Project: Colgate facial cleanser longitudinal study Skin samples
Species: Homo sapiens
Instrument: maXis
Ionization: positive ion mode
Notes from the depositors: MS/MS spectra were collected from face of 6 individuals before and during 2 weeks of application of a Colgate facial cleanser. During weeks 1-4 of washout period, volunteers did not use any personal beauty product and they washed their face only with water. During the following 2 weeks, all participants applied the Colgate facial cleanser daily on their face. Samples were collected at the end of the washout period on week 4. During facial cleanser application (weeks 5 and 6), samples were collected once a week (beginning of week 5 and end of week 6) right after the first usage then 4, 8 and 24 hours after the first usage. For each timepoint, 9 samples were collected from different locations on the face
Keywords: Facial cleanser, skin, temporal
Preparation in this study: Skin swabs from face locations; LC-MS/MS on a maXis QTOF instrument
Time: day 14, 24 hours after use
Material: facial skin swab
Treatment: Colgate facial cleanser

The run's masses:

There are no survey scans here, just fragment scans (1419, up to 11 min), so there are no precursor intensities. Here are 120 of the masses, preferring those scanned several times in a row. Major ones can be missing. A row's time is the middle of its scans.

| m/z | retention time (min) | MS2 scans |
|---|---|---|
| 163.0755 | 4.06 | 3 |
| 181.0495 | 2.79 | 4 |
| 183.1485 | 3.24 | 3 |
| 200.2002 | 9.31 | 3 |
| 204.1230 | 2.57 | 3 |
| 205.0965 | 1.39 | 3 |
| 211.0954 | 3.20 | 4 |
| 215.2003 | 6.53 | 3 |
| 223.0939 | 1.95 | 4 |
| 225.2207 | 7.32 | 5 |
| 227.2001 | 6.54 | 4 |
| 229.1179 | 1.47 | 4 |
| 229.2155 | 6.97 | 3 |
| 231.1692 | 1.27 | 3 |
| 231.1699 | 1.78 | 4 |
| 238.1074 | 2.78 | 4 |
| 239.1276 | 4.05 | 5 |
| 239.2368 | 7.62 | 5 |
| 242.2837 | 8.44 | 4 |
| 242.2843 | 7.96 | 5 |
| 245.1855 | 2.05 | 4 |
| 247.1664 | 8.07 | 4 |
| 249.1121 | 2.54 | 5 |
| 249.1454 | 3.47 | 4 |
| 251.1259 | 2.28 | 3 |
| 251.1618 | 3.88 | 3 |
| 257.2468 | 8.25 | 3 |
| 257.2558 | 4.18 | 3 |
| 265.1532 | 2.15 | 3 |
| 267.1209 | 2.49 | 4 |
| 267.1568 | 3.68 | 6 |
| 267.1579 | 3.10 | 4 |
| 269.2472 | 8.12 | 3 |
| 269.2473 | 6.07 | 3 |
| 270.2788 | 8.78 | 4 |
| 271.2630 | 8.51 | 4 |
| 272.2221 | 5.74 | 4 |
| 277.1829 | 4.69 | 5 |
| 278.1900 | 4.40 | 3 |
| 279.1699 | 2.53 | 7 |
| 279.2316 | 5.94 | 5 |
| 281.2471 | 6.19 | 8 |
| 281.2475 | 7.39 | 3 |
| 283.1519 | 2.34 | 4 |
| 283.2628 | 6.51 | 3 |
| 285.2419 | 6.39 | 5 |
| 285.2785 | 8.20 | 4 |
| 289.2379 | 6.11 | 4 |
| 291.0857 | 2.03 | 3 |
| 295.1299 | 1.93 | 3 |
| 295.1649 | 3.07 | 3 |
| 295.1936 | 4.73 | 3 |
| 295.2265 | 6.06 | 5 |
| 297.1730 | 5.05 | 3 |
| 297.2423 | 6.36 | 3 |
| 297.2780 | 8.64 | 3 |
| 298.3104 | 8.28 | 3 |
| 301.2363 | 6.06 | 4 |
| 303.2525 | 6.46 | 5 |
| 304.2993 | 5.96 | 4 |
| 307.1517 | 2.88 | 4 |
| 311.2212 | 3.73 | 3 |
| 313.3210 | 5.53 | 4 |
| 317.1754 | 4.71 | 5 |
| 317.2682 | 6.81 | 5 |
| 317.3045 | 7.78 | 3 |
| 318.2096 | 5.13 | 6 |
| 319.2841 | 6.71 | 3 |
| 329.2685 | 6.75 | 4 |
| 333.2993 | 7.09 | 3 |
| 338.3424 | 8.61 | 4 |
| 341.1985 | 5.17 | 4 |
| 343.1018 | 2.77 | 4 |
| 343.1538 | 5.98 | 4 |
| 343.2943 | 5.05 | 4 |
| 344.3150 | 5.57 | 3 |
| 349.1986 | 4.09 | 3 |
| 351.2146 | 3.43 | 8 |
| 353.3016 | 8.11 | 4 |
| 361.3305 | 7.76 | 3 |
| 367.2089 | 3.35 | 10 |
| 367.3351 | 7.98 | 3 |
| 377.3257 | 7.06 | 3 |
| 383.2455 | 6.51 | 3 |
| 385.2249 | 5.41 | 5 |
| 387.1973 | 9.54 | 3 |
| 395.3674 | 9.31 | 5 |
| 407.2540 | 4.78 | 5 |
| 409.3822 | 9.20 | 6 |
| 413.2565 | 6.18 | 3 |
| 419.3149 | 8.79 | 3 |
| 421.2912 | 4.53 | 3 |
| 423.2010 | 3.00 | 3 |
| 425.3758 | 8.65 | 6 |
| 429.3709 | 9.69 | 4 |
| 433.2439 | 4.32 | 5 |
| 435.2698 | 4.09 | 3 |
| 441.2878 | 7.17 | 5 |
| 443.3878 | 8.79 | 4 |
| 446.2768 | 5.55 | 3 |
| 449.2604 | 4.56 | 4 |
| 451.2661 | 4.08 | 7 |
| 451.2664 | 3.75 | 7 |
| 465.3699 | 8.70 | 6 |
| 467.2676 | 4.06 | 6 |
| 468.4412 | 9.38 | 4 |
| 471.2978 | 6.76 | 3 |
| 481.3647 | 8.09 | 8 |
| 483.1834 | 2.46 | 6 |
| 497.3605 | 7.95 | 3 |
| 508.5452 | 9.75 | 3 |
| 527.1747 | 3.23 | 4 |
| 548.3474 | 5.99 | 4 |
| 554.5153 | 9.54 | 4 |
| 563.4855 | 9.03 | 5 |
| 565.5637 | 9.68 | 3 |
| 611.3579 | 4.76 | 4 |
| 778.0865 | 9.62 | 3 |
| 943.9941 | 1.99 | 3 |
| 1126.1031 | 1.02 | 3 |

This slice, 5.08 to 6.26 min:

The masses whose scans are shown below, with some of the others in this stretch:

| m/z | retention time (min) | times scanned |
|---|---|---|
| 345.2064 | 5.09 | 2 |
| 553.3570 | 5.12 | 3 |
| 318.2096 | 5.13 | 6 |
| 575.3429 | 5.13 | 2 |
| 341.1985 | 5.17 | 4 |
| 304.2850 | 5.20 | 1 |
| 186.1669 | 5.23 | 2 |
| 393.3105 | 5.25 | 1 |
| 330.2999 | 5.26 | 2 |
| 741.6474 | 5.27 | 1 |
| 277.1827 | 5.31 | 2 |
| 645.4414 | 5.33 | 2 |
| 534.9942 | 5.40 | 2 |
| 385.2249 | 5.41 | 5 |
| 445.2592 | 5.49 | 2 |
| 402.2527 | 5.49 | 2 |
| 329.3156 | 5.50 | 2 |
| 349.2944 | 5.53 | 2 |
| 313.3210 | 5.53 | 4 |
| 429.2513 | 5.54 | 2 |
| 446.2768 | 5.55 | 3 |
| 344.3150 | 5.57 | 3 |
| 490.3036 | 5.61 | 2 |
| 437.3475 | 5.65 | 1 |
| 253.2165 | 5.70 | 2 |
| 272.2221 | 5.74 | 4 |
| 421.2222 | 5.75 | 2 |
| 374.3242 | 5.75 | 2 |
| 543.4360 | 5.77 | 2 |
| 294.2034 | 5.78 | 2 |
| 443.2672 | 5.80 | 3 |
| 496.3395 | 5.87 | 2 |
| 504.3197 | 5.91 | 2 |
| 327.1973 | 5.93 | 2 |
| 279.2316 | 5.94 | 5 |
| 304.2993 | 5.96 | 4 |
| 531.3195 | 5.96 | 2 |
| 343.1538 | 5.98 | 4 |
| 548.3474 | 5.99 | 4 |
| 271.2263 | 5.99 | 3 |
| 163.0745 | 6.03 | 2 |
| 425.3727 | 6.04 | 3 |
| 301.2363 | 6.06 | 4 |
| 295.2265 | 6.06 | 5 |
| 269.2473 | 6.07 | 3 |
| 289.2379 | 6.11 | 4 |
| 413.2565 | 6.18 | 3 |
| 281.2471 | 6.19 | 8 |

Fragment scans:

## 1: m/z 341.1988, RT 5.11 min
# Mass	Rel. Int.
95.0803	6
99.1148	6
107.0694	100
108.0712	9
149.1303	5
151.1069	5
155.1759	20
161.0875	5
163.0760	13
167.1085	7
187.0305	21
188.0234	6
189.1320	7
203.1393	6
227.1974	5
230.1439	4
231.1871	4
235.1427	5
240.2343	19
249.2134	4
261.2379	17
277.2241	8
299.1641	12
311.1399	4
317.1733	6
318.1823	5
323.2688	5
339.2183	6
Tentatively 2-(2-undecoxyethoxy)ethyl hydrogen sulfate, CCCCCCCCCCCOCCOCCOS(=O)(=O)O or a related isomer (C15H32O6S, [M+H]+). This scan alone may not settle the call. Estimated probability 0.62.
Fragment ions: 189.1320 C10H21OS+ (loss of C5H12O5); 163.0760 C10H11O2+; 107.0694 C4H11O3+

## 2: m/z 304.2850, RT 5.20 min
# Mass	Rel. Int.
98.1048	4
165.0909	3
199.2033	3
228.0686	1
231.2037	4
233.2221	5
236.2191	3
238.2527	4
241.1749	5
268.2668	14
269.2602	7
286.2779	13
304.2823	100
Composition C17H38NO3+; not identified further. This scan alone may not settle the call.

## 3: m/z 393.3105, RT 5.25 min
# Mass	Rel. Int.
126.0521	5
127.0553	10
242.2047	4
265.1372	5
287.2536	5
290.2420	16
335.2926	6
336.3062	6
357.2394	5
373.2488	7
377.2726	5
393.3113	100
Best ion formula, uncertain: C21H42N2NaO3+. This scan alone may not settle the call.

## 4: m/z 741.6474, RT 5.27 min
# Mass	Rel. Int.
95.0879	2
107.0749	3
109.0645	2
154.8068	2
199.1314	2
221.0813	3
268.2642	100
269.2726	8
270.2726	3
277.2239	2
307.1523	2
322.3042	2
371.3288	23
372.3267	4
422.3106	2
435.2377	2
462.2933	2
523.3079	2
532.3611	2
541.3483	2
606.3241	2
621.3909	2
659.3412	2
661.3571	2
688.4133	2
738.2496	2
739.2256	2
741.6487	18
Best ion formula, uncertain: C42H85N4O6+. Estimated probability 0.81.
Fragment ions: 741.6487 C42H85N4O6+ precursor; 372.3267 C25H42NO+; 268.2642 C17H34NO+

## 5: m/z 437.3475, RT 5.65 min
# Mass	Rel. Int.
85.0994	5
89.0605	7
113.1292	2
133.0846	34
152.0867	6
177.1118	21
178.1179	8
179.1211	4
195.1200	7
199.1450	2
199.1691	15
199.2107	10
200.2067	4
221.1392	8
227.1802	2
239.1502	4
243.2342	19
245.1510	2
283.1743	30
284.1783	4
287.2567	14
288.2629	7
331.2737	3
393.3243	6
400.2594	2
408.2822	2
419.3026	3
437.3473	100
Likely formula C23H48O7 ([M+H]+, ion C23H49O7+). Estimated probability 0.90.
Chance of each structure for C23H48O7 [M+H]+: 40% CCCCCCCCCCCOCCOCCOCCOCCOCCOCCO; 60% something else
Fragment ions: 437.3473 C23H49O7+ precursor; 287.2567 C17H35O3+ (loss of C6H14O4); 283.1743 C12H27O7+ (loss of C11H22); 239.1502 C10H23O6+ (loss of C13H26O); 227.1802 C17H23+; 221.1392 C10H21O5+; 199.1691 C12H23O2+; 177.1118 C8H17O4+; 133.0846 C6H13O3+; 89.0605 C4H9O2+

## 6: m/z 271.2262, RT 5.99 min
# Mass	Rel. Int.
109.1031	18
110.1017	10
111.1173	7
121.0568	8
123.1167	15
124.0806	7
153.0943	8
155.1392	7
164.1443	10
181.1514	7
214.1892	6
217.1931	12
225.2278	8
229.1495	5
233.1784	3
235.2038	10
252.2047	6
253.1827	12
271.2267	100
Composition C16H31O3+; not identified further. This scan alone may not settle the call.

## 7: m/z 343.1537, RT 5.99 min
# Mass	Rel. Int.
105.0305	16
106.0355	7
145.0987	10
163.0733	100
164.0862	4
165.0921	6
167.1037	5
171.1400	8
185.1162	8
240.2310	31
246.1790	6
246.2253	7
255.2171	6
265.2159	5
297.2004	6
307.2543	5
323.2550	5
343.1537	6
Best ion formula, uncertain: C20H23O5+. Some main peaks are unassigned, so the spectrum may be mixed.

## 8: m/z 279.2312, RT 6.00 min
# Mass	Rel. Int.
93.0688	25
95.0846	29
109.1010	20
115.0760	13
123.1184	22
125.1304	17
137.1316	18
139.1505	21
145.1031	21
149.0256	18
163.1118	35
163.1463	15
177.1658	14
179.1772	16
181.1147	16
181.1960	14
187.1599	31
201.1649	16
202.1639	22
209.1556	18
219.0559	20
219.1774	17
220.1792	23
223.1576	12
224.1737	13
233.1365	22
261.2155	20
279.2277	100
Fragments with one fitting formula: 115.0760 C6H11O2+, 109.1010 C8H13+. Formula: undetermined. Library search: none.

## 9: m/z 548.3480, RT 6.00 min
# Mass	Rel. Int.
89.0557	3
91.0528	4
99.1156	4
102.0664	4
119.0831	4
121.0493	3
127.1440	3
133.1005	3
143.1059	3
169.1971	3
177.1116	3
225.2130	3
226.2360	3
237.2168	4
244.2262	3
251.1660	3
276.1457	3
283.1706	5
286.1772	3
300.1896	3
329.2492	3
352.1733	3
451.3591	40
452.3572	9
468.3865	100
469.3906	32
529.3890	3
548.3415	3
Best ion formula, uncertain: C24H54NO10S+.

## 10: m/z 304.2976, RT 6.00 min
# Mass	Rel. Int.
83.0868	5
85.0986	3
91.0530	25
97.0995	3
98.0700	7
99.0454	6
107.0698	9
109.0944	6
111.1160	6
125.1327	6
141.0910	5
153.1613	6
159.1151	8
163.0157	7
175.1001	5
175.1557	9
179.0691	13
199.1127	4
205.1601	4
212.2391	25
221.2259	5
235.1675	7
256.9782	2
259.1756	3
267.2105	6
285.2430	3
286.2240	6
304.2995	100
Best ion formula, uncertain: C21H38N+.

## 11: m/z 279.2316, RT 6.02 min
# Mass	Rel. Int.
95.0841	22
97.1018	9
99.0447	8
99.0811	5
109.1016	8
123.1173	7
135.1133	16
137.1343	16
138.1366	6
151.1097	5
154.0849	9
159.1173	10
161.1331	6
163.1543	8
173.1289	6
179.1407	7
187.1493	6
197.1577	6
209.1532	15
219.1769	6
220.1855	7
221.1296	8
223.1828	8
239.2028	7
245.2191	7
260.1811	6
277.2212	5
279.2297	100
Best ion formula, uncertain: C18H31O2+.

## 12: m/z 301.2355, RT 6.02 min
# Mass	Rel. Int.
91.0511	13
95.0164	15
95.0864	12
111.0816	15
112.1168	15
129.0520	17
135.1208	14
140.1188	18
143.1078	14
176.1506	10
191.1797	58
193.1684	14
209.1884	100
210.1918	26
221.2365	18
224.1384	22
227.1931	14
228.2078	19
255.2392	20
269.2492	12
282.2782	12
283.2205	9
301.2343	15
Composition C17H33O4+; not identified further. This scan alone may not settle the call. Estimated probability 0.95.
Fragment ions: 301.2343 C17H33O4+ precursor; 209.1884 C14H25O+ (loss of C3H8O3); 191.1797 C14H23+; 143.1078 C8H15O2+ (loss of C9H18O2); 111.0816 C7H11O+ (loss of C10H22O3); 95.0864 C7H11+

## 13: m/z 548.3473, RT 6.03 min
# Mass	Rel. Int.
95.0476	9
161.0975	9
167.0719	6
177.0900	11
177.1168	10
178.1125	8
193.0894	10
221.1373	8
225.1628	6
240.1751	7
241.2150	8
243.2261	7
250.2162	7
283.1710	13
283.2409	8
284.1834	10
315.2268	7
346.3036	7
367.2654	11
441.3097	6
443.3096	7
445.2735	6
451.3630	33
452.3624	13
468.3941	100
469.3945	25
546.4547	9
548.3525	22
Best ion formula, uncertain: C24H54NO10S+. This scan alone may not settle the call.

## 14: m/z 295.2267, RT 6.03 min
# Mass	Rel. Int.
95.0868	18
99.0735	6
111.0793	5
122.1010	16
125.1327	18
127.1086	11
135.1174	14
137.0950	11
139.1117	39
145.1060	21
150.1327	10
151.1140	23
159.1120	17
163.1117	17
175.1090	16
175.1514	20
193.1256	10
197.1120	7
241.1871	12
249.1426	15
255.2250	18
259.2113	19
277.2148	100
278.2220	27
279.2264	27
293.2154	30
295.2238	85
Likely formula C18H30O3 ([M+H]+, ion C18H31O3+).

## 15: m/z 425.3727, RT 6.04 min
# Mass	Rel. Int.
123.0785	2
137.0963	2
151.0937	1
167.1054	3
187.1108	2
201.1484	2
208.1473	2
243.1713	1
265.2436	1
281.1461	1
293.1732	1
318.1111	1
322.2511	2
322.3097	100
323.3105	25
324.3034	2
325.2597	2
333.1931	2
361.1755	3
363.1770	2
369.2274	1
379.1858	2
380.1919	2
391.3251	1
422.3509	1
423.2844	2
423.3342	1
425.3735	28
Tentatively CCCCCCCCC=CCCCCCCCC(=O)NCCC[N+](C)(C)CC(=O)[O-] or a related isomer (C25H48N2O3, [M+H]+). Estimated probability 0.67.
Fragment ions: 425.3735 C25H49N2O3+ precursor; 322.3097 C21H40NO+ (loss of C4H9NO2)

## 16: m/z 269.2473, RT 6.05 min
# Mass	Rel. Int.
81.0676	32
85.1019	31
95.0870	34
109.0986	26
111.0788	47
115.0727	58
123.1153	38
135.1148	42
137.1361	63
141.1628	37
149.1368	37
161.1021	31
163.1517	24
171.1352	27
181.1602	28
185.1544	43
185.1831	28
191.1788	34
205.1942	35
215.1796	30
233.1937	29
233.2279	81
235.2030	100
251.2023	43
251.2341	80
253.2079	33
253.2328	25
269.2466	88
Composition C17H33O2+; not identified further. Some main peaks are unassigned, so the spectrum may be mixed.

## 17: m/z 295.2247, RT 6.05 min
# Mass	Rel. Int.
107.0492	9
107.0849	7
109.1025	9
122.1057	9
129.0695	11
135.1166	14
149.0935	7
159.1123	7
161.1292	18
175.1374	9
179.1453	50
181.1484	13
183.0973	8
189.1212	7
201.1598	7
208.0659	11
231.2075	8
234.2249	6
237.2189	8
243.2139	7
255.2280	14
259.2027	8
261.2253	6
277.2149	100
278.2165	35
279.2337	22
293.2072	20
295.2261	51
Likely formula C18H30O3 ([M+H]+, ion C18H31O3+).

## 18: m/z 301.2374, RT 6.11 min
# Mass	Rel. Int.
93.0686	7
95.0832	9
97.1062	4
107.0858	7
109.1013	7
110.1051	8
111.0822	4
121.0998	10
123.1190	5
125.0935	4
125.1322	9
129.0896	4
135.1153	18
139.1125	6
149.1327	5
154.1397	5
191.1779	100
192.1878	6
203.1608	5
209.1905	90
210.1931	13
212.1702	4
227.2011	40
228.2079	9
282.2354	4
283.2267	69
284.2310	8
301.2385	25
Likely formula C17H32O4 ([M+H]+, ion C17H33O4+). Estimated probability 0.83.
Fragment ions: 301.2385 C17H33O4+ precursor; 283.2267 C17H31O3+ (loss of H2O); 227.2011 C14H27O2+ (loss of C3H6O2); 209.1905 C14H25O+ (loss of C3H8O3); 191.1779 C14H23+; 149.1327 C11H17+; 139.1125 C9H15O+ (loss of C8H18O3); 135.1153 C10H15+; 125.1322 C9H17+ (loss of C8H16O4); 121.0998 C9H13+; 109.1013 C8H13+ (loss of C9H20O4); 107.0858 C8H11+; 93.0686 C7H9+

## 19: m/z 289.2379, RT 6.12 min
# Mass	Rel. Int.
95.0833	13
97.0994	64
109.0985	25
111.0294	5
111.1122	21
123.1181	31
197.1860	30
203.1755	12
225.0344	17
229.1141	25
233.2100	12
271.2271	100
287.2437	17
A weak lead: MG 13:0, C16H32O4, [M+H]+. Some main peaks are unassigned, so the spectrum may be mixed.

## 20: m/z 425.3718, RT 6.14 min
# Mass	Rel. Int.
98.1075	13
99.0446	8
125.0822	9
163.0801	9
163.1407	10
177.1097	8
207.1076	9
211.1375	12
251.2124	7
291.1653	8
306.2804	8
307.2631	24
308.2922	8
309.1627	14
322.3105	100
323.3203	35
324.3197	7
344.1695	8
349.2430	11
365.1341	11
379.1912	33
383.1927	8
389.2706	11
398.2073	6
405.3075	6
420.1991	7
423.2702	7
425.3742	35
Best ion formula, uncertain: C25H49N2O3+. Estimated probability 0.58.
Chance of each structure: 38% CCCCCCCCC=CCCCCCCCC(=O)NCCC[N+](C)(C)CC(=O)[O-] as [M+H]+; 5% CCCCCCCCC=CCCCCCCCC(=O)NCCC[N+](C)(C)CC(=O)O as [M]+; 57% something else
Fragment ions: 425.3742 C25H49N2O3+ precursor; 322.3105 C21H40NO+ (loss of C4H9NO2); 308.2922 C20H38NO+ (loss of C5H11NO2); 307.2631 C20H35O2+ (loss of C5H14N2O); 306.2804 C20H36NO+ (loss of C5H13NO2); 251.2124 C15H27N2O+ (loss of C10H22O2); 99.0446 C5H7O2+

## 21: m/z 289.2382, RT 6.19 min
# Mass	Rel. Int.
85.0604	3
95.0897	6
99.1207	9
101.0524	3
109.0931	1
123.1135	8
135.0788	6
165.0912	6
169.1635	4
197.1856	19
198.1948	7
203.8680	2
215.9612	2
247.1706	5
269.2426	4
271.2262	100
A weak lead: MG 13:0, C16H32O4, [M+H]+. This scan alone may not settle the call. Estimated probability 0.68.
Fragment ions: 271.2262 C16H31O3+ (loss of H2O)

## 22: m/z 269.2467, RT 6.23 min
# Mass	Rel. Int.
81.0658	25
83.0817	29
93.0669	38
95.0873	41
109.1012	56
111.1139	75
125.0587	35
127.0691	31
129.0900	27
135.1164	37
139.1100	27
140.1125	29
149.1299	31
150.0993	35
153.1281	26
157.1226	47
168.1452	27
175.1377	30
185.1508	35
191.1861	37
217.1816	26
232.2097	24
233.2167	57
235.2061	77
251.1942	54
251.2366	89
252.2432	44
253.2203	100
Mass differences fit H2O to 251.2366. Fragments with one fitting formula: 153.1281 C10H17O+, 109.1012 C8H13+. Formula: undetermined. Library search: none.

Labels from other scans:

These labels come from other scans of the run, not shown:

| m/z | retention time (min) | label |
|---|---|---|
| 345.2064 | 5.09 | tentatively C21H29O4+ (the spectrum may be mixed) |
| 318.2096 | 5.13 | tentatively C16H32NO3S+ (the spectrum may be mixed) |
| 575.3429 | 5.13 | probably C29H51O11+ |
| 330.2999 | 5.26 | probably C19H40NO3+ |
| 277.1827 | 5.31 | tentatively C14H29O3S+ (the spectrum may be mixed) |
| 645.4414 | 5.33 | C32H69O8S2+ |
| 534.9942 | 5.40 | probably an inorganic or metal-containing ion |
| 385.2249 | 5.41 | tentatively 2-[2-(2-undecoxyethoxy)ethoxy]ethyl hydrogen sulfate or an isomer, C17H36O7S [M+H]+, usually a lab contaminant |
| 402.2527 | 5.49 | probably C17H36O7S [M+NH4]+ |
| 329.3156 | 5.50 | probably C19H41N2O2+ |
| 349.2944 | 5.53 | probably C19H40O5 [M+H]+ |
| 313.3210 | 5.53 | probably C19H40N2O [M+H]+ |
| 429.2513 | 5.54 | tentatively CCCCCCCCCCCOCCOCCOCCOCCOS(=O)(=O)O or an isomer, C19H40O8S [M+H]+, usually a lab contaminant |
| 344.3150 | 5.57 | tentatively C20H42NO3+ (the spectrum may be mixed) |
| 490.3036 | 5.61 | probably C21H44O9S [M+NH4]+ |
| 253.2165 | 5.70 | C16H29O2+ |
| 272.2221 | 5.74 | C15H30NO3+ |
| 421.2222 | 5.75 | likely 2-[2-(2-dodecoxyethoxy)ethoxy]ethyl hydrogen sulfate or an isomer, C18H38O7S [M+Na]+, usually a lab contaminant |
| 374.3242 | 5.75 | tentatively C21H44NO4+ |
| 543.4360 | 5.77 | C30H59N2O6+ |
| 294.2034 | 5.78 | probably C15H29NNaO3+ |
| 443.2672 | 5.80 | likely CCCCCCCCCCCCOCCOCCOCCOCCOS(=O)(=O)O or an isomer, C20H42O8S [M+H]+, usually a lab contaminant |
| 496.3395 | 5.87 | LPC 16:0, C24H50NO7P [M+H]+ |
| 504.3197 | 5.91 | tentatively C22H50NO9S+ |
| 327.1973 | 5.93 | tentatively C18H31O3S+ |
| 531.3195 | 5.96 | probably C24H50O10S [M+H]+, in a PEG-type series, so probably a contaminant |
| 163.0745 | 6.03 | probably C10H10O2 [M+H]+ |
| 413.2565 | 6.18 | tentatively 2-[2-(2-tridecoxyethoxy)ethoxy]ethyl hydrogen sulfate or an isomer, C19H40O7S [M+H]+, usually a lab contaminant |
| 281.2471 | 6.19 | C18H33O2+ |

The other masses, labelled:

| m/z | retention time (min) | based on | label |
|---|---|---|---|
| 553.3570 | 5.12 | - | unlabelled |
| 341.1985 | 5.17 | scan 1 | tentatively 2-(2-undecoxyethoxy)ethyl hydrogen sulfate or an isomer, C15H32O6S [M+H]+, usually a lab contaminant |
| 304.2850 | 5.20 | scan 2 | probably C17H38NO3+ |
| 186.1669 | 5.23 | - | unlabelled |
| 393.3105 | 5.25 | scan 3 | tentatively C21H42N2NaO3+ |
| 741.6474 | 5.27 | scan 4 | tentatively C42H85N4O6+ |
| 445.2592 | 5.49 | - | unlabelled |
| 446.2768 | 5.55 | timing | probably [M+NH4]+ of the molecule that gives 429.2513 (tentatively CCCCCCCCCCCOCCOCCOCCOCCOS(=O)(=O)O or an isomer), usually a lab contaminant |
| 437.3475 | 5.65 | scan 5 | probably C23H48O7 [M+H]+ |
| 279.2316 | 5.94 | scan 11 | tentatively C18H31O2+ |
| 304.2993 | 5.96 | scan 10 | tentatively C21H38N+ |
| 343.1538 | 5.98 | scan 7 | tentatively C20H23O5+ (the spectrum may be mixed) |
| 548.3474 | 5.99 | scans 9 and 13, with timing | probably [M+NH4]+ of the molecule that gives 531.3195 (C24H50O10S), in a PEG-type series, so probably a contaminant |
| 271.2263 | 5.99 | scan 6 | probably C16H31O3+ |
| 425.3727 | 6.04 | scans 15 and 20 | tentatively CCCCCCCCC=CCCCCCCCC(=O)NCCC[N+](C)(C)CC(=O)[O-] or an isomer, C25H48N2O3 [M+H]+, usually a lab contaminant |
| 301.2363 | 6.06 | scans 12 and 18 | probably C17H32O4 [M+H]+ |
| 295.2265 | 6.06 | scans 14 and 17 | probably C18H30O3 [M+H]+ |
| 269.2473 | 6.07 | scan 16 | probably C17H33O2+ (the spectrum may be mixed) |
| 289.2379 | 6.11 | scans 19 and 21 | tentatively MG 13:0, C16H32O4 [M+H]+ (the spectrum may be mixed), often an added standard |

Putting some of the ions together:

- At 5.54 min, 2 masses probably come from one molecule, tentatively CCCCCCCCCCCOCCOCCOCCOCCOS(=O)(=O)O or an isomer (C19H40O8S), usually a lab contaminant: 429.2513 [M+H]+ and 446.2768 [M+NH4]+.
- At 5.96 min, 2 masses probably come from one molecule, C24H50O10S, in a PEG-type series, so probably a contaminant: 531.3195 [M+H]+ and 548.3474 [M+NH4]+.